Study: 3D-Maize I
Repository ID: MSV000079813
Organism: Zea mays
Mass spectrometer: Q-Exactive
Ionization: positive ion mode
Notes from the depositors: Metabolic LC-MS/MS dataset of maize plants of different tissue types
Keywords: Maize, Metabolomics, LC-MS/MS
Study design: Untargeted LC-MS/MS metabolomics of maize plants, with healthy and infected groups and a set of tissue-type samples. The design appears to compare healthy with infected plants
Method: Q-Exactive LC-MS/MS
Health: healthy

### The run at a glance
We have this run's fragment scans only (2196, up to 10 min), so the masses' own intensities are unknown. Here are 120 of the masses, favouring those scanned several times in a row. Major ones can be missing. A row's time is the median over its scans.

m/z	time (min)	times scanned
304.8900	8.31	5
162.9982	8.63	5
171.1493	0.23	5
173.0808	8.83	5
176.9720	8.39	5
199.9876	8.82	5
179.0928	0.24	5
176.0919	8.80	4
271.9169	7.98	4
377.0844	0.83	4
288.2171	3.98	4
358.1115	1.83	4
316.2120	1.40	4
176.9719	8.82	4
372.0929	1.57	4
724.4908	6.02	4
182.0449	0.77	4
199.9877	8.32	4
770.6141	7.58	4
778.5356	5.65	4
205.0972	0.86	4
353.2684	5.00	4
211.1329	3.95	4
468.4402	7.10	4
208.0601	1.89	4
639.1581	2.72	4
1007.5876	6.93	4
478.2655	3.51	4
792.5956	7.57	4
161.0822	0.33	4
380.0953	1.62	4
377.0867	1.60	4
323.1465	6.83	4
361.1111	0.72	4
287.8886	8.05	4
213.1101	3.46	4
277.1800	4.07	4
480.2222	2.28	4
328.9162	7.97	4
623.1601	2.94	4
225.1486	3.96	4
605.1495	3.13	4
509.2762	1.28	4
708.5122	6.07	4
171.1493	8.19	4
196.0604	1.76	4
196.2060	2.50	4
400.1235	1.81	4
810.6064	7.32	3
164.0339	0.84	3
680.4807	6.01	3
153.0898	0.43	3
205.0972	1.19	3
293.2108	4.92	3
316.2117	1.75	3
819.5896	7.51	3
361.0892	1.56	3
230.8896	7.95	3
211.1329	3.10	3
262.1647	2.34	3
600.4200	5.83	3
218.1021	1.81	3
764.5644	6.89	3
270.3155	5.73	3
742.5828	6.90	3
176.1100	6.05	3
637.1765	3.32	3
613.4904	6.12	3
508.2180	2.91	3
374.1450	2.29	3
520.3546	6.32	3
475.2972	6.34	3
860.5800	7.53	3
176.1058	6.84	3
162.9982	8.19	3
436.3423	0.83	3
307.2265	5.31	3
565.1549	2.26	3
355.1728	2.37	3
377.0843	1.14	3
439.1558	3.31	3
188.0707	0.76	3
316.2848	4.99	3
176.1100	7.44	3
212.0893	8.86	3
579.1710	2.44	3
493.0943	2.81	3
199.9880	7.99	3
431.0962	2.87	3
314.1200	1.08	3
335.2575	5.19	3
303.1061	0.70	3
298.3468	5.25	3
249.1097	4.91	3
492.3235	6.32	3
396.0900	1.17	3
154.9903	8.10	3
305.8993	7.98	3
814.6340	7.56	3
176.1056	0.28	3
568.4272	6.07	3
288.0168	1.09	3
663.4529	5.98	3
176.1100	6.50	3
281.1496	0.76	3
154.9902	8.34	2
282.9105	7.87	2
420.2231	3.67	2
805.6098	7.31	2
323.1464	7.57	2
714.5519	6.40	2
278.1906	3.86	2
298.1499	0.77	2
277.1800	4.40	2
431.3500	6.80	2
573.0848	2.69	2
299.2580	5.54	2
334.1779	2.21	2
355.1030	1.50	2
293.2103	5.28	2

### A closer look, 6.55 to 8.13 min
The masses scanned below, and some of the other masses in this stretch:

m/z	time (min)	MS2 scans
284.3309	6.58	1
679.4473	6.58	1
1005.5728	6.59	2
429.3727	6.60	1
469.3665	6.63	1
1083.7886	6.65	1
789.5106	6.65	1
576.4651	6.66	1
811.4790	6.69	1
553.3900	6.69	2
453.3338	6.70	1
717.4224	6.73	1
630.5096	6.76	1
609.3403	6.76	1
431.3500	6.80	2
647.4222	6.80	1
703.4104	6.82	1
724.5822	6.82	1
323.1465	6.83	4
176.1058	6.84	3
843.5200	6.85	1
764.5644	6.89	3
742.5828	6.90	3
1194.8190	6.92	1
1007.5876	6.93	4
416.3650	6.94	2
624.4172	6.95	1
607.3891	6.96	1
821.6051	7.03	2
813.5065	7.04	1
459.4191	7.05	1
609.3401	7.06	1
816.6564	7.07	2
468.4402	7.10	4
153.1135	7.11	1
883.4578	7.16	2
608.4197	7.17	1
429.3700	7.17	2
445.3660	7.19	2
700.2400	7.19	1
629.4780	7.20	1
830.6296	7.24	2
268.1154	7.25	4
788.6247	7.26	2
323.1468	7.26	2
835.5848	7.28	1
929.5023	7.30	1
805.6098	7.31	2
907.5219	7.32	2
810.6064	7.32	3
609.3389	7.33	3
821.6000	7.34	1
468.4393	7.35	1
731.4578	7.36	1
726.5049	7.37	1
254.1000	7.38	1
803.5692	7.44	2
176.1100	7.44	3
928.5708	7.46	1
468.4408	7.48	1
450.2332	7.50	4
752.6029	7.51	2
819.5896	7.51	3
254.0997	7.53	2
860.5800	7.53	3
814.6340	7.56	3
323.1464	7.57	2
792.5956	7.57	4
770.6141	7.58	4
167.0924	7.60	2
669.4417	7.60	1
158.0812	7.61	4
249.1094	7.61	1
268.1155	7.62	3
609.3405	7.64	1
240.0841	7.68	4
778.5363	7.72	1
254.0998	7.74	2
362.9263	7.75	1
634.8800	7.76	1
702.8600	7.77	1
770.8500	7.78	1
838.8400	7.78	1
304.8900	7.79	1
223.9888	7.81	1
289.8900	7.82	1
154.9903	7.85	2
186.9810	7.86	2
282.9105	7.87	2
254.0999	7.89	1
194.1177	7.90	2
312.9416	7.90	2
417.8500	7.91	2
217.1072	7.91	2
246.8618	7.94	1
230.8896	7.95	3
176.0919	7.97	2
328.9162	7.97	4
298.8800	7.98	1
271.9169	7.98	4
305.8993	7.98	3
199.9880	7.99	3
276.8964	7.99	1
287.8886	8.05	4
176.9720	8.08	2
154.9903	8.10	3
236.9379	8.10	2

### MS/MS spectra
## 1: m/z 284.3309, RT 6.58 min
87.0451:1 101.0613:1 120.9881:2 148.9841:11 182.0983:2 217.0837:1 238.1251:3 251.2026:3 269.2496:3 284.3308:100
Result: Best ion formula, uncertain: C19H42N+. This scan alone may not settle the call.

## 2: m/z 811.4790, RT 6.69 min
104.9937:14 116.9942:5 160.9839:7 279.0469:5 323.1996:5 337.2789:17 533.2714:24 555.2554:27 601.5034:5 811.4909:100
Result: Formula: undetermined. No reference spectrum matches.

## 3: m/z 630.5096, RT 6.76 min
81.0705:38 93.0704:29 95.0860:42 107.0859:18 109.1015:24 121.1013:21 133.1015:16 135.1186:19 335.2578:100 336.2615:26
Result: Best ion formula, uncertain: C39H68NO5+.
Annotated peaks:
- 81.0705 C6H9+
- 93.0704 C7H9+
- 95.0860 C7H11+
- 107.0859 C8H11+
- 109.1015 C8H13+
- 121.1013 C9H13+
- 133.1015 C10H13+
- 335.2578 C21H35O3+

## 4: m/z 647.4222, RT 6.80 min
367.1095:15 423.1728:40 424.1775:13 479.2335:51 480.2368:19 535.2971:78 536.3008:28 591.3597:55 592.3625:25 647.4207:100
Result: Mass differences fit C4H8 to 591.3597. Tentative formulas, best first: C30H63O14+ 0.58. If right, neutral C30H62O14, [M+H]+. If C30H63O14+: assigned ions: 591.3597 C26H55O14+, 535.2971 C22H47O14+, 479.2335 C18H39O14+, 423.1728 C14H31O14+, 367.1095 C10H23O14+. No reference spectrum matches.

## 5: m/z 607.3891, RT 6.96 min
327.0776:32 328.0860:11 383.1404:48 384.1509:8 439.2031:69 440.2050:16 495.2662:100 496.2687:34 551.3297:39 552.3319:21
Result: C38H56O4P+; most likely C38H55O4P as [M+H]+. No structure assigned. Likely class: Organic phosphoric acids and derivatives.
Ranked candidates for C38H55O4P [M+H]+:
- 0.20 CC(C)(C)c1ccc(OP(=O)(Oc2ccc(C(C)(C)C)cc2C(C)(C)C)Oc2ccc(C(C)(C)C)cc2C(C)(C)C)cc1 (in silico)
- 0.80 other
Annotated peaks:
- 327.0776 C18H16O4P+
- 328.0860 C18H17O4P+•
- 383.1404 C22H24O4P+
- 439.2031 C26H32O4P+
- 495.2662 C30H40O4P+
- 551.3297 C34H48O4P+

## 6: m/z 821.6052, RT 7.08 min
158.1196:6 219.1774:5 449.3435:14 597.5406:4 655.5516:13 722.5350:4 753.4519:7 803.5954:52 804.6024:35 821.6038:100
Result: Mass differences fit H2O to 803.5954. Formula: undetermined. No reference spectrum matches.

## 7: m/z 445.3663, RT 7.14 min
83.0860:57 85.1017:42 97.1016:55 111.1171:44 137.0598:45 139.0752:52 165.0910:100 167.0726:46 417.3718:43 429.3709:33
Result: Best ion formula, uncertain: C29H49O3+. This scan alone may not settle the call.
Annotated peaks:
- 83.0860 C6H11+
- 85.1017 C6H13+
- 97.1016 C7H13+
- 111.1171 C8H15+
- 137.0598 C8H9O2+
- 139.0752 C8H11O2+
- 165.0910 C10H13O2+
- 417.3718 C28H49O2+

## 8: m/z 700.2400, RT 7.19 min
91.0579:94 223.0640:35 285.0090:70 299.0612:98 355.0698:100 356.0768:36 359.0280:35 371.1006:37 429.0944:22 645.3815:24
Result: Likely siloxane background ion.

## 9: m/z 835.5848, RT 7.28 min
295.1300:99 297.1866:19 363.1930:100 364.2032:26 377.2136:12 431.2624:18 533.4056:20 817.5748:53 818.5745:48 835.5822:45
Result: Mass differences fit H2O to 817.5748. Formula: undetermined. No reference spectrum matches.

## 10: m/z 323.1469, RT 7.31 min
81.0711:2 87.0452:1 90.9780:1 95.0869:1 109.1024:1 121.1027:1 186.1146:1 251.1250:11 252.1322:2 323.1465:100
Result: C15H24NaO6+; most likely C15H24O6 as [M+Na]+. No structure assigned.
Ranked candidates for C15H24O6 [M+Na]+:
- 0.17 2-[2-(2-prop-2-enoyloxypropoxy)propoxy]propyl prop-2-enoate, C=CC(=O)OCC(C)OCC(C)OCC(C)OC(=O)C=C
- 0.05 3-[3-(3-prop-2-enoyloxypropoxy)propoxy]propyl prop-2-enoate, C=CC(=O)OCCCOCCCOCCCOC(=O)C=C
- 0.05 C=CC(=O)OCCOC(=O)CCCCCCCCC(=O)O (in silico)
- 0.04 8-oxo-8-(4-prop-2-enoyloxybutoxy)octanoic acid, C=CC(=O)OCCCCOC(=O)CCCCCCC(=O)O
- 0.04 C=CC(=O)OC(C)COCC(C)OCC(C)OC(=O)C=C
- 0.65 other
Annotated peaks:
- 81.0711 C6H9+
- 87.0452 C4H7O2+
- 109.1024 C8H13+
- 251.1250 C12H20NaO4+
- 323.1465 precursor

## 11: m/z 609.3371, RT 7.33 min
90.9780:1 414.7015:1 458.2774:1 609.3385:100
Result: Best ion formula, uncertain: C34H50NaO8+. This scan alone may not settle the call.

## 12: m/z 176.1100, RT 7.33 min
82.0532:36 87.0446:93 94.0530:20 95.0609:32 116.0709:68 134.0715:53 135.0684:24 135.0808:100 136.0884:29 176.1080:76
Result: Formula: undetermined. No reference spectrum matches.

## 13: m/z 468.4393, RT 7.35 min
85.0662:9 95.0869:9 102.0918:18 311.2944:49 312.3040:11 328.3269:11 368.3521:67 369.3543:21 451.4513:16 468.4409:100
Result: By mass alone: 102.0918 C5H12NO+. Tentative formulas, best first: C29H58NO3+ 0.47. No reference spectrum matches.

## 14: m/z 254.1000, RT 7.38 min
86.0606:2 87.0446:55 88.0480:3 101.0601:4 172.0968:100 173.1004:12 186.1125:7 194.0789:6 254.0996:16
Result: Tentatively 2-[acetyl(2-acetyloxyethyl)amino]ethyl acetate, CC(=O)OCCN(CCOC(C)=O)C(C)=O (C10H17NO5, [M+Na]+). Likely class: Carboxylic acids and derivatives.
Ranked candidates for C10H17NO5 [M+Na]+:
- 0.65 2-[acetyl(2-acetyloxyethyl)amino]ethyl acetate, CC(=O)OCCN(CCOC(C)=O)C(C)=O
- 0.35 other
Annotated peaks:
- 87.0446 C4H7O2+
- 101.0601 C5H9O2+
- 172.0968 C8H14NO3+
- 186.1125 C9H16NO3+
- 194.0789 C8H13NNaO3+
- 254.0996 precursor

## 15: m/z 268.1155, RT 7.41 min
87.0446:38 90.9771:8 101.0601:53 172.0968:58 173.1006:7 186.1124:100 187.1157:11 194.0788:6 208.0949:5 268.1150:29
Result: C11H19NNaO5+; most likely C11H19NO5 as [M+Na]+. No structure assigned. Likely class: Carboxylic acids and derivatives. This ion alone may not settle the call.
Annotated peaks:
- 87.0446 C4H7O2+
- 101.0601 C5H9O2+
- 172.0968 C8H14NO3+
- 186.1124 C9H16NO3+
- 194.0788 C8H13NNaO3+
- 208.0949 C9H15NNaO3+
- 268.1150 precursor

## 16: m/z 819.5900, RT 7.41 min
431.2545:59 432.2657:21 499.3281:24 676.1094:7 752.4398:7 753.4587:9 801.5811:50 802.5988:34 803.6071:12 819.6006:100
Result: Mass differences fit H2O to 801.5811. Formula: undetermined. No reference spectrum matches.

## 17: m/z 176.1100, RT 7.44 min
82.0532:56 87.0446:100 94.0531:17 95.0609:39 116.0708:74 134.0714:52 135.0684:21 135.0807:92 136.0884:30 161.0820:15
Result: Formula: undetermined. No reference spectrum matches.

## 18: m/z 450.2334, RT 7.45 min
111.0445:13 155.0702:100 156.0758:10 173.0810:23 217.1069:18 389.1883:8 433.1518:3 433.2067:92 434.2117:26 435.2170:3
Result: Likely 1,4,7,14,17,20-hexaoxacyclohexacosane-8,13,21,26-tetrone, O=C1CCCCC(=O)OCCOCCOC(=O)CCCCC(=O)OCCOCCO1 (C20H32O10, [M+NH4]+). Likely class: Carboxylic acids and derivatives.
Ranked candidates for C20H32O10 [M+NH4]+:
- 0.73 1,4,7,14,17,20-hexaoxacyclohexacosane-8,13,21,26-tetrone, O=C1CCCCC(=O)OCCOCCOC(=O)CCCCC(=O)OCCOCCO1
- 0.27 other
Annotated peaks:
- 111.0445 C6H7O2+
- 155.0702 C8H11O3+
- 173.0810 C8H13O4+
- 217.1069 C10H17O5+
- 433.2067 C20H33O10+

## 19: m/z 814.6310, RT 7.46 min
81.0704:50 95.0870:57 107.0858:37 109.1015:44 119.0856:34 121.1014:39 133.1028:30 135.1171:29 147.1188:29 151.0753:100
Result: By mass alone: 135.1171 C10H15+, 121.1014 C9H13+, 119.0856 C9H11+, 109.1015 C8H13+, 107.0858 C8H11+, 81.0704 C6H9+. Formula: undetermined. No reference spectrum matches.

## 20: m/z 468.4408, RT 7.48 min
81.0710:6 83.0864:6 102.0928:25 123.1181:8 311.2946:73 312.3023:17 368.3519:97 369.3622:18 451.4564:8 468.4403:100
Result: Tentatively CCCCCCCCCCCCCCCCCC(=O)OCCN1C(C)(C)CC(O)CC1(C)C or a related isomer (C29H57NO3, [M+H]+). Likely class: Fatty Acyls.
Annotated peaks:
- 81.0710 C6H9+
- 83.0864 C6H11+
- 123.1181 C9H15+
- 311.2946 C20H39O2+
- 368.3519 C23H46NO2+
- 468.4403 precursor

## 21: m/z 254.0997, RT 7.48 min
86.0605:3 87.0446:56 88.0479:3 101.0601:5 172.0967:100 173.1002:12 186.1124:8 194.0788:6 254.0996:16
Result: Tentatively 2-[acetyl(2-acetyloxyethyl)amino]ethyl acetate, CC(=O)OCCN(CCOC(C)=O)C(C)=O (C10H17NO5, [M+Na]+).
Ranked candidates for C10H17NO5 [M+Na]+:
- 0.65 2-[acetyl(2-acetyloxyethyl)amino]ethyl acetate, CC(=O)OCCN(CCOC(C)=O)C(C)=O
- 0.35 other
Annotated peaks:
- 87.0446 C4H7O2+
- 101.0601 C5H9O2+
- 172.0967 C8H14NO3+
- 186.1124 C9H16NO3+
- 194.0788 C8H13NNaO3+
- 254.0996 precursor

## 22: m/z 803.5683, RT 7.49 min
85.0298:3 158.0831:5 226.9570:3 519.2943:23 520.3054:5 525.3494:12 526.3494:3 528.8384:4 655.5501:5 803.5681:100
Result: Ion formula C44H81N2NaO7P+; adduct and structure open. This scan alone may not settle the call.

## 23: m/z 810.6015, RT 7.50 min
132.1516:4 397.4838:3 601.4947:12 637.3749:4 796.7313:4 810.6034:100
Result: Best ion formula, uncertain: C46H85NO8P+.

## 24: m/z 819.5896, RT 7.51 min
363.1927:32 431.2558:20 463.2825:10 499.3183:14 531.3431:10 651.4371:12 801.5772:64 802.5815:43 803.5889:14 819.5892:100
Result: Best ion formula, uncertain: C53H80NaO5+.

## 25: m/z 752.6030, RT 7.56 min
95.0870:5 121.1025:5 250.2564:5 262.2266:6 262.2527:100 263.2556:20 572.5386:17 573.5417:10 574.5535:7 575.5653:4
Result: C44H82NO8+; most likely C44H81NO8 as [M+H]+. No structure assigned. Likely class: Sphingolipids. This scan alone may not settle the call.
Annotated peaks:
- 262.2527 C18H32N+
- 573.5417 C42H69+

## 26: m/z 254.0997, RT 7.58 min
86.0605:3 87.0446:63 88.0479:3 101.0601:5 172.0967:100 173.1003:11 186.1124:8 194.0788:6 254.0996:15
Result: Tentatively 2-[acetyl(2-acetyloxyethyl)amino]ethyl acetate, CC(=O)OCCN(CCOC(C)=O)C(C)=O (C10H17NO5, [M+Na]+). Likely class: Carboxylic acids and derivatives.
Ranked candidates for C10H17NO5 [M+Na]+:
- 0.65 2-[acetyl(2-acetyloxyethyl)amino]ethyl acetate, CC(=O)OCCN(CCOC(C)=O)C(C)=O
- 0.35 other
Annotated peaks:
- 87.0446 C4H7O2+
- 101.0601 C5H9O2+
- 172.0967 C8H14NO3+
- 186.1124 C9H16NO3+
- 194.0788 C8H13NNaO3+
- 254.0996 precursor

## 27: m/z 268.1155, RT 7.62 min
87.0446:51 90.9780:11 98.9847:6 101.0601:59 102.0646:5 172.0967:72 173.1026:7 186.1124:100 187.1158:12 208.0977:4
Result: C11H19NNaO5+; most likely C11H19NO5 as [M+Na]+. No structure assigned. This ion alone may not settle the call.
Annotated peaks:
- 87.0446 C4H7O2+
- 101.0601 C5H9O2+
- 172.0967 C8H14NO3+
- 186.1124 C9H16NO3+
- 208.0977 C11H14NO3+

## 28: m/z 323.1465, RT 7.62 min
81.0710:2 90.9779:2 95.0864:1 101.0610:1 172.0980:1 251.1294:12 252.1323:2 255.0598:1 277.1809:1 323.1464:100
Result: C15H24NaO6+; most likely C15H24O6 as [M+Na]+. No structure assigned.
Ranked candidates for C15H24O6 [M+Na]+:
- 0.17 2-[2-(2-prop-2-enoyloxypropoxy)propoxy]propyl prop-2-enoate, C=CC(=O)OCC(C)OCC(C)OCC(C)OC(=O)C=C
- 0.05 3-[3-(3-prop-2-enoyloxypropoxy)propoxy]propyl prop-2-enoate, C=CC(=O)OCCCOCCCOCCCOC(=O)C=C
- 0.05 C=CC(=O)OCCOC(=O)CCCCCCCCC(=O)O (in silico)
- 0.04 8-oxo-8-(4-prop-2-enoyloxybutoxy)octanoic acid, C=CC(=O)OCCCCOC(=O)CCCCCCC(=O)O
- 0.04 C=CC(=O)OC(C)COCC(C)OCC(C)OC(=O)C=C
- 0.65 other
Annotated peaks:
- 81.0710 C6H9+
- 95.0864 C7H11+
- 251.1294 C14H19O4+
- 323.1464 precursor

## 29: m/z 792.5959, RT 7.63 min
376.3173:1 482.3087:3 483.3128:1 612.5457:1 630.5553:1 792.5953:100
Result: A weak lead: HexCer 38:2;O3, C44H83NO9, [M+Na]+. This scan alone may not settle the call.
Annotated peaks:
- 482.3087 C24H45NNaO7+
- 792.5953 precursor

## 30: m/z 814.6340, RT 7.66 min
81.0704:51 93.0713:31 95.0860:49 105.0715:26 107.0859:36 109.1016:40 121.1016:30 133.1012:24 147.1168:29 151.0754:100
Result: By mass alone: 147.1168 C11H15+, 133.1012 C10H13+, 121.1016 C9H13+, 109.1016 C8H13+, 107.0859 C8H11+, 95.0860 C7H11+, 81.0704 C6H9+. Formula: undetermined. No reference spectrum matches.

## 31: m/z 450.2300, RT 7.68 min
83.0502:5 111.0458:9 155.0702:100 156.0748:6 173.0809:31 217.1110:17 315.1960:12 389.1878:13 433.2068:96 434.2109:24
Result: Likely 1,4,7,14,17,20-hexaoxacyclohexacosane-8,13,21,26-tetrone, O=C1CCCCC(=O)OCCOCCOC(=O)CCCCC(=O)OCCOCCO1 (C20H32O10, [M+NH4]+). Likely class: Carboxylic acids and derivatives.
Ranked candidates for C20H32O10 [M+NH4]+:
- 0.73 1,4,7,14,17,20-hexaoxacyclohexacosane-8,13,21,26-tetrone, O=C1CCCCC(=O)OCCOCCOC(=O)CCCCC(=O)OCCOCCO1
- 0.27 other
Annotated peaks:
- 83.0502 C5H7O+
- 155.0702 C8H11O3+
- 173.0809 C8H13O4+
- 217.1110 C13H15NO2+•
- 433.2068 C20H33O10+

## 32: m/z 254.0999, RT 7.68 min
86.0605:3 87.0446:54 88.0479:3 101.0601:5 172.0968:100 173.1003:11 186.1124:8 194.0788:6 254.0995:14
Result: Tentatively 2-[acetyl(2-acetyloxyethyl)amino]ethyl acetate, CC(=O)OCCN(CCOC(C)=O)C(C)=O (C10H17NO5, [M+Na]+). Likely class: Carboxylic acids and derivatives.
Ranked candidates for C10H17NO5 [M+Na]+:
- 0.65 2-[acetyl(2-acetyloxyethyl)amino]ethyl acetate, CC(=O)OCCN(CCOC(C)=O)C(C)=O
- 0.35 other
Annotated peaks:
- 87.0446 C4H7O2+
- 101.0601 C5H9O2+
- 172.0968 C8H14NO3+
- 186.1124 C9H16NO3+
- 194.0788 C8H13NNaO3+
- 254.0995 precursor

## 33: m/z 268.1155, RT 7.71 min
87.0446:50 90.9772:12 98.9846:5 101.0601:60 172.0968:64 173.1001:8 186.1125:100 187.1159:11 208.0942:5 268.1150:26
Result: Best ion formula, uncertain: C11H19NNaO5+. This ion alone may not settle the call.
Annotated peaks:
- 87.0446 C4H7O2+
- 101.0601 C5H9O2+
- 172.0968 C8H14NO3+
- 186.1125 C9H16NO3+
- 208.0942 C9H15NNaO3+
- 268.1150 precursor

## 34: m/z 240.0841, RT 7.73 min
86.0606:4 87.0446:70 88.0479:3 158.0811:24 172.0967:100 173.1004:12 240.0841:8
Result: C9H15NNaO5+; most likely C9H15NO5 as [M+Na]+. No structure assigned. Likely class: Carboxylic acids and derivatives. This ion alone may not settle the call.
Annotated peaks:
- 86.0606 C4H8NO+
- 87.0446 C4H7O2+
- 158.0811 C7H12NO3+
- 172.0967 C8H14NO3+
- 240.0841 precursor

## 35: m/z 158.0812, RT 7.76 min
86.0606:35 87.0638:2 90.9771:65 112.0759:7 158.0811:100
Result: Ion formula C7H12NO3+; adduct and structure open.

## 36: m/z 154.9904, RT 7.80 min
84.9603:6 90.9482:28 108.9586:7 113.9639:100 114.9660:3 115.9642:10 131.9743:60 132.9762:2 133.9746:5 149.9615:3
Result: Likely inorganic or metal-containing ion.

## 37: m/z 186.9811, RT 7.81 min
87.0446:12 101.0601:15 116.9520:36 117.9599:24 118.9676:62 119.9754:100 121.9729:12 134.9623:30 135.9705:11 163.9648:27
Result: Likely inorganic or metal-containing ion.

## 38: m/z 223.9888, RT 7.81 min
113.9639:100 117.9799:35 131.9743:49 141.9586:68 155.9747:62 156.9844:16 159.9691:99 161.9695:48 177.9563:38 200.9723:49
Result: Likely inorganic or metal-containing ion.

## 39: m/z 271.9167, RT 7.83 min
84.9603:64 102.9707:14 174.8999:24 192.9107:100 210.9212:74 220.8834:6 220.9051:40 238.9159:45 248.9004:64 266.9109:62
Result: Likely inorganic or metal-containing ion.

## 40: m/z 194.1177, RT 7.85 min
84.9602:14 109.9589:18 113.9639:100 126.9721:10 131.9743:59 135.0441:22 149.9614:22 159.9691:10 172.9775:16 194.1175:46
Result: Best ion formula, uncertain: C11H16NO2+. Some main peaks are unassigned, so the spectrum may be mixed.

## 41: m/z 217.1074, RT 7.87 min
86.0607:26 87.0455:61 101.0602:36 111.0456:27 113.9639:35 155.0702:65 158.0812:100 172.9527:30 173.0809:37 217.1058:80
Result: By mass alone: 101.0602 C5H9O2+, 86.0607 C4H8NO+. Formula: undetermined. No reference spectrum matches.

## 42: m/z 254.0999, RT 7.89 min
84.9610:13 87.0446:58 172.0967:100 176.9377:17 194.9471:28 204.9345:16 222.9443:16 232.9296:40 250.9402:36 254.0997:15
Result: Tentatively 2-[acetyl(2-acetyloxyethyl)amino]ethyl acetate, CC(=O)OCCN(CCOC(C)=O)C(C)=O (C10H17NO5, [M+Na]+).

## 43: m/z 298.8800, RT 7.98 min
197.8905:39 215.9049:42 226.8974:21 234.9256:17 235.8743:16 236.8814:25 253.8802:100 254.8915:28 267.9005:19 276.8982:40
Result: Likely inorganic or metal-containing ion.

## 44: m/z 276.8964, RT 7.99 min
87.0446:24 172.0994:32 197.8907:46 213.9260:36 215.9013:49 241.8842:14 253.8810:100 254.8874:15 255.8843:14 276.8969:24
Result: Likely inorganic or metal-containing ion.

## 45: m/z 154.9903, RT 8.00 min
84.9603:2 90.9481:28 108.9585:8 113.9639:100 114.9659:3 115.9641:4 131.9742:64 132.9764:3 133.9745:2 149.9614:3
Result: Likely inorganic or metal-containing ion.

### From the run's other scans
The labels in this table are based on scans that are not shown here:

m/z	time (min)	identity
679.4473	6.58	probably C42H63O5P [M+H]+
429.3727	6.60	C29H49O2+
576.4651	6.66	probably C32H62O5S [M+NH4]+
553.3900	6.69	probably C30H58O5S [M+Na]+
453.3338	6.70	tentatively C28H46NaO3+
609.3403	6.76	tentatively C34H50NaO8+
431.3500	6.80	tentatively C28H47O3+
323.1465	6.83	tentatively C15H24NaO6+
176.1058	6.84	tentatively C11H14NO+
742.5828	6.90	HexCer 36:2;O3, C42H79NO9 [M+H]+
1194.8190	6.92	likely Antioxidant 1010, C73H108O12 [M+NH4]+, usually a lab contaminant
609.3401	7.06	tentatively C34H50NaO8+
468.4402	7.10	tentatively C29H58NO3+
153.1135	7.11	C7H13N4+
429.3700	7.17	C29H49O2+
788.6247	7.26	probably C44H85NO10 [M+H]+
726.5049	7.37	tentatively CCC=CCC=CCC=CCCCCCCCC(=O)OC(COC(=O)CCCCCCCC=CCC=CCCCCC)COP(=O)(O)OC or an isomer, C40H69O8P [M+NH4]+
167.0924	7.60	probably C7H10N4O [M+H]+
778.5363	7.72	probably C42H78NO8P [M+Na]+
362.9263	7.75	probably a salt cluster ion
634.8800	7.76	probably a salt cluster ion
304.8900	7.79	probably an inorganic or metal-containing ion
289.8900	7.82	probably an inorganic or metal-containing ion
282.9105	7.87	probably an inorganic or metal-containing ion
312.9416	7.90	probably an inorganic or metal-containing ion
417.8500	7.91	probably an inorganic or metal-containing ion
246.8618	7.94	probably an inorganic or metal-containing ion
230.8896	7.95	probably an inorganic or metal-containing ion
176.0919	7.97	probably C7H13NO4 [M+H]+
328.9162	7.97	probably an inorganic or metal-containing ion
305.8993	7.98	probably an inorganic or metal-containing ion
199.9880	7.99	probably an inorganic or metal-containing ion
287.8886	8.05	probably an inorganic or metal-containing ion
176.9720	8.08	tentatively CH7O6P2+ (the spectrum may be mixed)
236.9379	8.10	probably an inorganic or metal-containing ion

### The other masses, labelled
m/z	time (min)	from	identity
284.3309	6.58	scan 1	tentatively C19H42N+
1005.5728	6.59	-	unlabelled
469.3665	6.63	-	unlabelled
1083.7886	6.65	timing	probably [2M+Na]+ of the molecule that gives 553.3900 (C30H58O5S)
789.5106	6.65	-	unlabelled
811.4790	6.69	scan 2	unlabelled
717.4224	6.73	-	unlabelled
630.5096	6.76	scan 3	tentatively C39H68NO5+
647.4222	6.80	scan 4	unlabelled
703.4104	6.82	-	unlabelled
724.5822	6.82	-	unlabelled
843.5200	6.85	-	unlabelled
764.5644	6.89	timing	probably [M+Na]+ of the molecule that gives 742.5828 (HexCer 36:2;O3)
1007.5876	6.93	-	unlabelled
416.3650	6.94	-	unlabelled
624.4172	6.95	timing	probably [M+NH4]+ of the molecule that gives 607.3891 (C38H55O4P)
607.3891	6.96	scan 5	probably C38H55O4P [M+H]+
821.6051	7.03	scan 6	unlabelled
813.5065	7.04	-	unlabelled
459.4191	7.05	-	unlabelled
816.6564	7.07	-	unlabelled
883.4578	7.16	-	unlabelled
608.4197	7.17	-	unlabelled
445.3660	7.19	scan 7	tentatively C29H49O3+
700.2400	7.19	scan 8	probably a siloxane background ion
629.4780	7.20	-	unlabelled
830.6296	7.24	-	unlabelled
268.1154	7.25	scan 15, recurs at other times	probably C11H19NO5 [M+Na]+ (perhaps background, or a peak's tail)
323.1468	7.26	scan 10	probably C15H24O6 [M+Na]+
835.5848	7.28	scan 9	unlabelled
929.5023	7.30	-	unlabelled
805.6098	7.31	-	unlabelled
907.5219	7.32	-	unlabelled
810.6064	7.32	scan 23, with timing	tentatively C46H85NO8P+, though it may just be [M+Na]+ of the molecule that gives 788.6247 (C44H85NO10)
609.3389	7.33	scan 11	tentatively C34H50NaO8+
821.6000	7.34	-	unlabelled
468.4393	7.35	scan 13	unlabelled
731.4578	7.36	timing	probably [M+Na]+ of the molecule that gives 726.5049 (C40H69O8P)
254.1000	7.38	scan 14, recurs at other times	tentatively 2-[acetyl(2-acetyloxyethyl)amino]ethyl acetate, C10H17NO5 [M+Na]+, usually a lab contaminant (perhaps background, or a peak's tail)
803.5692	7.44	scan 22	probably C44H81N2NaO7P+
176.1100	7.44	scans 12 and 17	unlabelled
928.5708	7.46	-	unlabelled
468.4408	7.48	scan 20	tentatively CCCCCCCCCCCCCCCCCC(=O)OCCN1C(C)(C)CC(O)CC1(C)C or an isomer, C29H57NO3 [M+H]+, usually a lab contaminant
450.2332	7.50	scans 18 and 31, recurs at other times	likely 1,4,7,14,17,20-hexaoxacyclohexacosane-8,13,21,26-tetrone, C20H32O10 [M+NH4]+, usually a lab contaminant (perhaps background, or a peak's tail)
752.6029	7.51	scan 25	probably C44H81NO8 [M+H]+
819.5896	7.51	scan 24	tentatively C53H80NaO5+
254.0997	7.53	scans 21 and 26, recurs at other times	tentatively 2-[acetyl(2-acetyloxyethyl)amino]ethyl acetate, C10H17NO5 [M+Na]+, usually a lab contaminant (perhaps background, or a peak's tail)
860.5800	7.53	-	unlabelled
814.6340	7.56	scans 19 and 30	unlabelled
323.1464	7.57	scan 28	probably C15H24O6 [M+Na]+
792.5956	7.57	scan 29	tentatively HexCer 38:2;O3, C44H83NO9 [M+Na]+
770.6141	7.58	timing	probably [M+H]+ of the molecule that gives 792.5956 (tentatively HexCer 38:2;O3)
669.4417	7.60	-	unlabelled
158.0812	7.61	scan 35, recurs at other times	probably C7H12NO3+ (perhaps background, or a peak's tail)
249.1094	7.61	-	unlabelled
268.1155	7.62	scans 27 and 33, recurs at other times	probably C11H19NO5 [M+Na]+ (perhaps background, or a peak's tail)
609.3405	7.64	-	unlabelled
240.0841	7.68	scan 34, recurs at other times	probably C9H15NO5 [M+Na]+ (perhaps background, or a peak's tail)
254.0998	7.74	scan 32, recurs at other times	tentatively 2-[acetyl(2-acetyloxyethyl)amino]ethyl acetate, C10H17NO5 [M+Na]+, usually a lab contaminant (perhaps background, or a peak's tail)
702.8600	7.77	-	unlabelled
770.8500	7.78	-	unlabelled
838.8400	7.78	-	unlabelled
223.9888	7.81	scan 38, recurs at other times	probably an inorganic or metal-containing ion (perhaps background, or a peak's tail)
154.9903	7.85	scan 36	probably an inorganic or metal-containing ion
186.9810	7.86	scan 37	probably an inorganic or metal-containing ion
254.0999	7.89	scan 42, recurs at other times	tentatively 2-[acetyl(2-acetyloxyethyl)amino]ethyl acetate, C10H17NO5 [M+Na]+, usually a lab contaminant (perhaps background, or a peak's tail)
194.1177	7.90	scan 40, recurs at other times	tentatively C11H16NO2+ (the spectrum may be mixed) (perhaps background, or a peak's tail)
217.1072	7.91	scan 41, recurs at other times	unlabelled (perhaps background, or a peak's tail)
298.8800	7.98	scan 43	probably an inorganic or metal-containing ion
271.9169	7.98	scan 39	probably an inorganic or metal-containing ion
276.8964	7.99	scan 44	probably an inorganic or metal-containing ion
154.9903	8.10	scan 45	probably an inorganic or metal-containing ion

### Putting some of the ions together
- At 6.69 min, 2 masses probably come from one molecule, C30H58O5S: 553.3900 [M+Na]+ and 1083.7886 [2M+Na]+.
- At 6.90 min, 2 masses probably come from one molecule, HexCer 36:2;O3 (C42H79NO9): 742.5828 [M+H]+ and 764.5644 [M+Na]+.
- At 6.96 min, 2 masses probably come from one molecule, C38H55O4P: 607.3891 [M+H]+ and 624.4172 [M+NH4]+.
- At 7.37 min, 2 masses probably come from one molecule, tentatively CCC=CCC=CCC=CCCCCCCCC(=O)OC(COC(=O)CCCCCCCC=CCC=CCCCCC)COP(=O)(O)OC or an isomer (C40H69O8P): 726.5049 [M+NH4]+ and 731.4578 [M+Na]+.
- At 7.57 min, 2 masses probably come from one molecule, tentatively HexCer 38:2;O3 (C44H83NO9): 792.5956 [M+Na]+ and 770.6141 [M+H]+.